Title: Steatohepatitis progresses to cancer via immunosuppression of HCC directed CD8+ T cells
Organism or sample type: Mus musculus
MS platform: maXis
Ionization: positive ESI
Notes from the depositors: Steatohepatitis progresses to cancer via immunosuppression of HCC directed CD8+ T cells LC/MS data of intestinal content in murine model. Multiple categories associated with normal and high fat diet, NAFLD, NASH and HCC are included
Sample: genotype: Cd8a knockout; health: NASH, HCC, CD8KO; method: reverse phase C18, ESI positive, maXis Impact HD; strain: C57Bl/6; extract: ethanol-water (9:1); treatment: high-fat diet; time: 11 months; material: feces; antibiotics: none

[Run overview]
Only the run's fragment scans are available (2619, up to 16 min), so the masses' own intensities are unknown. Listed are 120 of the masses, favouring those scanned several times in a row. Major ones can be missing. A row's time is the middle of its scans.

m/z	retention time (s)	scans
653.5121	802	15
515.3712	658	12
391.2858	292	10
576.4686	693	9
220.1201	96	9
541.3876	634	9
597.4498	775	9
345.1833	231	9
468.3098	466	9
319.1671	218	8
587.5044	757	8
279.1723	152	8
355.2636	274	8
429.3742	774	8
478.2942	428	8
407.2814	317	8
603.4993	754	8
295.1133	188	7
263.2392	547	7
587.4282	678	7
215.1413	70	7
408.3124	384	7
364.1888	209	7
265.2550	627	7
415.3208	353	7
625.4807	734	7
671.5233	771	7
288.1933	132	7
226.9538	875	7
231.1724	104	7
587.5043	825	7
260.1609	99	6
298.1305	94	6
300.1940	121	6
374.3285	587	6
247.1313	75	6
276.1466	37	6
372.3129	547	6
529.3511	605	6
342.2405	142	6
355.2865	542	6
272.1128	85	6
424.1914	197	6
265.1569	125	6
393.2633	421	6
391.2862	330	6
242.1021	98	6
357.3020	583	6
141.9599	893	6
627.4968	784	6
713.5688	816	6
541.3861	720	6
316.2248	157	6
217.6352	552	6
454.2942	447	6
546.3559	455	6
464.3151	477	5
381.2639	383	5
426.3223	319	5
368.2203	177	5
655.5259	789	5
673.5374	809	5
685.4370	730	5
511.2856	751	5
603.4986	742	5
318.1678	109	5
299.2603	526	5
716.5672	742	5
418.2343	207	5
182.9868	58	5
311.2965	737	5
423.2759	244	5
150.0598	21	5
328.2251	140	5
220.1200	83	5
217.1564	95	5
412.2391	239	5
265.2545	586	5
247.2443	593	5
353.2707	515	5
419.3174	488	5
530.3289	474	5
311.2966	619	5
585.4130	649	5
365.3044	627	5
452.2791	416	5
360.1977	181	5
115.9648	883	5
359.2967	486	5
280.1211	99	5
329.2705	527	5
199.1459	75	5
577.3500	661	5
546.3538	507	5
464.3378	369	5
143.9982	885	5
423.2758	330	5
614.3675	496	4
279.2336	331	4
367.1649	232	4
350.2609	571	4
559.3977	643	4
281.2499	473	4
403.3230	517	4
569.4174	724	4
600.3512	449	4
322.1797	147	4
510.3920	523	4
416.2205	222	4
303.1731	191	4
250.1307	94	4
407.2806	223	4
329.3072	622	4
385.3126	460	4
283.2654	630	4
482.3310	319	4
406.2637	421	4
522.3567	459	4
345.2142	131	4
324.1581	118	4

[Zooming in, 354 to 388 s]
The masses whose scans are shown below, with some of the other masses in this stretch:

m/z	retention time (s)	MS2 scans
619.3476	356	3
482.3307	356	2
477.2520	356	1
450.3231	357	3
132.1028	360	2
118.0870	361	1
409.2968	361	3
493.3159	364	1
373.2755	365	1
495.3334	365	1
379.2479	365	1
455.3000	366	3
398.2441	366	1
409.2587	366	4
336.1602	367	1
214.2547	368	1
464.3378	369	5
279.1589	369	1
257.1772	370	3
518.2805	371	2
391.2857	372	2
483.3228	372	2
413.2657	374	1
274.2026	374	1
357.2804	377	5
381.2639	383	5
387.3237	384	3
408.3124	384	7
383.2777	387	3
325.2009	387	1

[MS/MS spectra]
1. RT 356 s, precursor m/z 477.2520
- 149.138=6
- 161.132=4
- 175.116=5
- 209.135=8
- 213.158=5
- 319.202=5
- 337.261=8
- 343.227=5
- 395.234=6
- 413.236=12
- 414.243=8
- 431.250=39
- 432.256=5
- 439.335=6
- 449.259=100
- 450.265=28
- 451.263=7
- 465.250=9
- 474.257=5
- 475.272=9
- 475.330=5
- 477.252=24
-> Ranked ion formulas (unconfirmed): C25H38N2O5P+ 0.16. Precursor loses CO to 449.259, CH2O2 to 431.250, CH2O2 + H2O to 413.236.

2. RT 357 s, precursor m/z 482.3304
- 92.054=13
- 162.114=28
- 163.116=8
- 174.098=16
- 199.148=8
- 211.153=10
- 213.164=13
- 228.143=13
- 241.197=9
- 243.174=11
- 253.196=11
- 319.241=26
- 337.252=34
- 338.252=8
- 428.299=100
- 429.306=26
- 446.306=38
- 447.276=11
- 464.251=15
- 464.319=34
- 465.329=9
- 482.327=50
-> Precursor loses H2O to 464.319, 3 H2O to 428.299.

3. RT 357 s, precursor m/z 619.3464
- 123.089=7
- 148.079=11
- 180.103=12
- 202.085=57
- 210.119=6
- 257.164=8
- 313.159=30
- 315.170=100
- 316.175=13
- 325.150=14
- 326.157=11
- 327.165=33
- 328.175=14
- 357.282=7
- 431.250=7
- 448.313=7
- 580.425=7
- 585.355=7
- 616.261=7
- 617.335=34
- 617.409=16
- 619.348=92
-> [M+Na]+ of C33H48N4O6; best candidate, uncertain: Stercobilinogen, CCC1C(=O)NC(Cc2[nH]c(Cc3[nH]c(CC4NC(=O)C(C)C4CC)c(C)c3CCC(=O)O)c(CCC(=O)O)c2C)C1C. Estimated probability 0.64.
Peak formulas, by exact mass: 180.103 C10H14NO2+; 619.348 C33H48N4NaO6+ (precursor)
Possible structures for C33H48N4O6 [M+Na]+ (probability): Stercobilinogen, CCC1C(=O)NC(Cc2[nH]c(Cc3[nH]c(CC4NC(=O)C(C)C4CC)c(C)c3CCC(=O)O)c(CCC(=O)O)c2C)C1C (0.64); other (0.36)

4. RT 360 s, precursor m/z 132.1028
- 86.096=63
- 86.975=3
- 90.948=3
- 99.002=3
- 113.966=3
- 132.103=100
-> [M+H]+ of C6H13NO2; a weak lead is Leucine, CC(C)CC(N)C(=O)O or something close to it. Estimated probability 0.63. Likely class: Carboxylic acids and derivatives.
Peak formulas, by exact mass: 86.096 C5H12N+ (loss of CH2O2); 132.103 C6H14NO2+ (precursor)

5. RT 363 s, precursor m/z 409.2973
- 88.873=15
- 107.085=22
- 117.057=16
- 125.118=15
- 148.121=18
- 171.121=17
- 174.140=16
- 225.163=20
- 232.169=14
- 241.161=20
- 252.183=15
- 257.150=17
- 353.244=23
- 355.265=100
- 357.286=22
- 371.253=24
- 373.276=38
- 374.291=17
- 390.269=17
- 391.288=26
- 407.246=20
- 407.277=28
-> Tentative composition C24H41O5+.

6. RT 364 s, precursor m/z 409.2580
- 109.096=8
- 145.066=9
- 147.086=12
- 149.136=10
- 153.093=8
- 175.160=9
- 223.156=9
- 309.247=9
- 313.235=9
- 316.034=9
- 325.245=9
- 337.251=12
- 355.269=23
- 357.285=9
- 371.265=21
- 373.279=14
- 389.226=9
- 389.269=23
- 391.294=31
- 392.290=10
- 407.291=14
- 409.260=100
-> Tentative composition C23H37O6+. This ion alone may not settle the call. Some main peaks are unassigned, so the spectrum may be mixed.

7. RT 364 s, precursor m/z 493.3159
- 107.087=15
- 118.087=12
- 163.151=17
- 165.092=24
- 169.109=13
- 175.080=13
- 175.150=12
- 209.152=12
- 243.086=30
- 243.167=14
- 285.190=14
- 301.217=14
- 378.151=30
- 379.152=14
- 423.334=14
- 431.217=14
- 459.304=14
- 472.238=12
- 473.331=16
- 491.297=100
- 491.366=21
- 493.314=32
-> By mass alone: 118.087 C5H12NO2+, 107.087 C8H11+.

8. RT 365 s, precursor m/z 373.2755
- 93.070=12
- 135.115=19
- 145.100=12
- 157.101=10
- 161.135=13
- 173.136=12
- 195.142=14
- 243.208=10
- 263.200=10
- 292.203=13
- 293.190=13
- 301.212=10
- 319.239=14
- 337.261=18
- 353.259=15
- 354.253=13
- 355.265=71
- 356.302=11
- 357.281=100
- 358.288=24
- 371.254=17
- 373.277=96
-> Ion formula C24H37O3+; adduct and structure open.

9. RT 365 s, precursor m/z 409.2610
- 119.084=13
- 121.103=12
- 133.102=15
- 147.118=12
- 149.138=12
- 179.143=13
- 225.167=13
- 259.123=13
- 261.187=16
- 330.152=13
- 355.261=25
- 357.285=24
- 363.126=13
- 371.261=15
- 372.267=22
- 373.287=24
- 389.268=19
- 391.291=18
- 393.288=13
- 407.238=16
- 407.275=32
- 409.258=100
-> Tentative composition C23H37O6+. This ion alone may not settle the call. Some main peaks are unassigned, so the spectrum may be mixed.

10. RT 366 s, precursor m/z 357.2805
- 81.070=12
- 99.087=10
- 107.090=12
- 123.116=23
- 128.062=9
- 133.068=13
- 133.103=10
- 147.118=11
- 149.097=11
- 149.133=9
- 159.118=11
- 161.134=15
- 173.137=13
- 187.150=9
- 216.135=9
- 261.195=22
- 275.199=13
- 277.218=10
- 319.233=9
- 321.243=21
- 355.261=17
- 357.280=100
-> Tentative composition C24H37O2+.

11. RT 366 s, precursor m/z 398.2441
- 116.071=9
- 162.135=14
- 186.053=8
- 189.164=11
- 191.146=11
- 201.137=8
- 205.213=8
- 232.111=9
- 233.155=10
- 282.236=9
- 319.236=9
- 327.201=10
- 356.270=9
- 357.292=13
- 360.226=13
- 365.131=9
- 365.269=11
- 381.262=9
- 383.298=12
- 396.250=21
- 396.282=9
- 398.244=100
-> Ion formula C21H33N3NaO3+; adduct and structure open. This ion alone may not settle the call.

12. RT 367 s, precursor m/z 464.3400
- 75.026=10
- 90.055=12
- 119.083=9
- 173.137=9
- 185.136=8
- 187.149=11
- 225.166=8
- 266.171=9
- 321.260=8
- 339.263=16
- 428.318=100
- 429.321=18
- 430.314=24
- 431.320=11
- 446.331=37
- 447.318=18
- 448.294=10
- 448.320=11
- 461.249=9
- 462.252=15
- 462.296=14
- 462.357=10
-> [M+H]+ of C27H45NO5; a weak lead is Ala-DCA, CC(NC(=O)CCC(C)C1CCC2C3CCC4CC(O)CCC4(C)C3CC(O)C12C)C(=O)O or something close to it. Estimated probability 0.58.
Peak formulas, by exact mass: 90.055 C3H8NO2+; 187.149 C14H19+; 225.166 C17H21+; 321.260 C24H33+; 428.318 C27H42NO3+ (loss of 2 H2O); 446.331 C27H44NO4+ (loss of H2O)

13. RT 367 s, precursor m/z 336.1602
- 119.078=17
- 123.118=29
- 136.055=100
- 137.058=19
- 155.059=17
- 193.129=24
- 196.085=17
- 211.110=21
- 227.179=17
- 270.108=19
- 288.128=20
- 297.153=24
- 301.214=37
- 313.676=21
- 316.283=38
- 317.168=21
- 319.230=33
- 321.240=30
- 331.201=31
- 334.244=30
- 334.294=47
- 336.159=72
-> By mass alone: 123.118 C9H15+.

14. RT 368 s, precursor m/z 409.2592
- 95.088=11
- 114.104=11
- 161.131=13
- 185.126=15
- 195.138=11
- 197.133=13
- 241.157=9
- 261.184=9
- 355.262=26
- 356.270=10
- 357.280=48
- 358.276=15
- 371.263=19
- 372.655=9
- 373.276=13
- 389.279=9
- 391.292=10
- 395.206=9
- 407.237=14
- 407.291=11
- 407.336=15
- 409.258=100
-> Tentative composition C23H37O6+. This ion alone may not settle the call. Some main peaks are unassigned, so the spectrum may be mixed.

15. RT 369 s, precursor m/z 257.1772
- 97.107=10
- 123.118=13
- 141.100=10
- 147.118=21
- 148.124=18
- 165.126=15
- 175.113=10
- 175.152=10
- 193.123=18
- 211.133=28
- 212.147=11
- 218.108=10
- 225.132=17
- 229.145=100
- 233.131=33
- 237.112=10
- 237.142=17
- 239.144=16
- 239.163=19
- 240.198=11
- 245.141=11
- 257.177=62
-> Precursor loses C2H4 to 229.145. By mass alone: 123.118 C9H15+.

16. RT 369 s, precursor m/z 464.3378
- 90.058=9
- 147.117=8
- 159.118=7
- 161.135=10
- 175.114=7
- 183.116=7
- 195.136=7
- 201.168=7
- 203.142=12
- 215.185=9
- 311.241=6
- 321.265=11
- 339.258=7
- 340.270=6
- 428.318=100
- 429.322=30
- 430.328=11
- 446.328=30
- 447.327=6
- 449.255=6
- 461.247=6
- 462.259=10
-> Ion C27H46NO5+, likely [M+H]+ of C27H45NO5; structure open. Estimated probability 0.79.
Peak formulas, by exact mass: 147.117 C11H15+; 159.118 C12H15+; 161.135 C12H17+; 175.114 C12H15O+; 321.265 C17H37O5+; 428.318 C27H42NO3+ (loss of 2 H2O); 446.328 C27H44NO4+ (loss of H2O)

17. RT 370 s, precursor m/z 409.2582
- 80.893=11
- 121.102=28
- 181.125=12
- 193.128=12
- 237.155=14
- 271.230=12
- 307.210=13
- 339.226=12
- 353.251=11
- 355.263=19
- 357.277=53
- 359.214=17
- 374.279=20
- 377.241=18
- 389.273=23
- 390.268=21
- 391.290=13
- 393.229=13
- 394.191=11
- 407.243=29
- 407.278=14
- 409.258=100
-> Tentative composition C23H37O6+. This ion alone may not settle the call. Some main peaks are unassigned, so the spectrum may be mixed.

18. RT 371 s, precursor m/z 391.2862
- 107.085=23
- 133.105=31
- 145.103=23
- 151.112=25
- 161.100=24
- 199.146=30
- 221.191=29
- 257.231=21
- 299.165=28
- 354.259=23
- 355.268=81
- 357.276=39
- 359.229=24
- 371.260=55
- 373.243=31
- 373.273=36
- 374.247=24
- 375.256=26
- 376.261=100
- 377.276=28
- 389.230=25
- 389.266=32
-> Ion formula C24H39O4+; adduct and structure open.

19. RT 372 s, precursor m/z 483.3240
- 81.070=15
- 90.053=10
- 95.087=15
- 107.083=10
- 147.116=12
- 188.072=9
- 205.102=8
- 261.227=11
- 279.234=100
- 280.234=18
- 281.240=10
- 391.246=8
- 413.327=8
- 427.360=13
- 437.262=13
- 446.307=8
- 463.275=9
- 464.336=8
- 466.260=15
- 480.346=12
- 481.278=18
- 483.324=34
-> By mass alone: 95.087 C7H11+.

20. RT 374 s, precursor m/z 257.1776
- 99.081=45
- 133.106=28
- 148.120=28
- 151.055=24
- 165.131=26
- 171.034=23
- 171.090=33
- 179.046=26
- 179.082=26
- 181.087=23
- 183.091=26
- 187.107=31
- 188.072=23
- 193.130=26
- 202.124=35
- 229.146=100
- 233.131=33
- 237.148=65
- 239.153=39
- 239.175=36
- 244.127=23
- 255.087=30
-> Tentative composition C14H25O4+. A better scan would help confirm this. Some main peaks are unassigned, so the spectrum may be mixed.

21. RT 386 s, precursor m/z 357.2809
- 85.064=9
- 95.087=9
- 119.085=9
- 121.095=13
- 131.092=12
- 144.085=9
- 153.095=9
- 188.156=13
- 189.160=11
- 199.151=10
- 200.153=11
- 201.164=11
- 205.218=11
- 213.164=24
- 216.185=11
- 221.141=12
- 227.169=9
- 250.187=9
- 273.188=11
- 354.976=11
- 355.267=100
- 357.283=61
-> Ion formula C24H37O2+; adduct and structure open. A better scan would help confirm this.

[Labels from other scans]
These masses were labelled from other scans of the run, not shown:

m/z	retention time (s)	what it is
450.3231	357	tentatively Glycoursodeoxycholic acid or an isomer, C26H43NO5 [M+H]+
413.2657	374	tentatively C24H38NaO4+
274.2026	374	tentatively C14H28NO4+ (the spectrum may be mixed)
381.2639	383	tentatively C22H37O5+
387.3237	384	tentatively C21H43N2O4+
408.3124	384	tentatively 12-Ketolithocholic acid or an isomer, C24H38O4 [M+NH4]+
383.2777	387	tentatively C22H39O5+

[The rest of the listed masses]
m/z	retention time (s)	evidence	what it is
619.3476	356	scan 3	tentatively Stercobilinogen, C33H48N4O6 [M+Na]+
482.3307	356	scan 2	unlabelled
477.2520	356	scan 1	unlabelled
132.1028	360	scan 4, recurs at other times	tentatively Leucine or an isomer, C6H13NO2 [M+H]+ (perhaps background, or a peak's tail)
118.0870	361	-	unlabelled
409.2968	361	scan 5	tentatively C24H41O5+
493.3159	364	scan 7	unlabelled
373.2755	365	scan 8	probably C24H37O3+
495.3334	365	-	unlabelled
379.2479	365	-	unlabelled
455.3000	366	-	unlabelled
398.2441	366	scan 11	probably C21H33N3NaO3+
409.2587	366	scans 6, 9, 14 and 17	tentatively C23H37O6+ (the spectrum may be mixed)
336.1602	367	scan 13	unlabelled
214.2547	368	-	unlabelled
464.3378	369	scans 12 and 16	tentatively Ala-DCA or an isomer, C27H45NO5 [M+H]+
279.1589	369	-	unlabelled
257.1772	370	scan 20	tentatively C14H25O4+ (the spectrum may be mixed)
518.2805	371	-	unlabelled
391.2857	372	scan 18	probably C24H39O4+
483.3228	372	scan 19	unlabelled
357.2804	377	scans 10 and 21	tentatively C24H37O2+
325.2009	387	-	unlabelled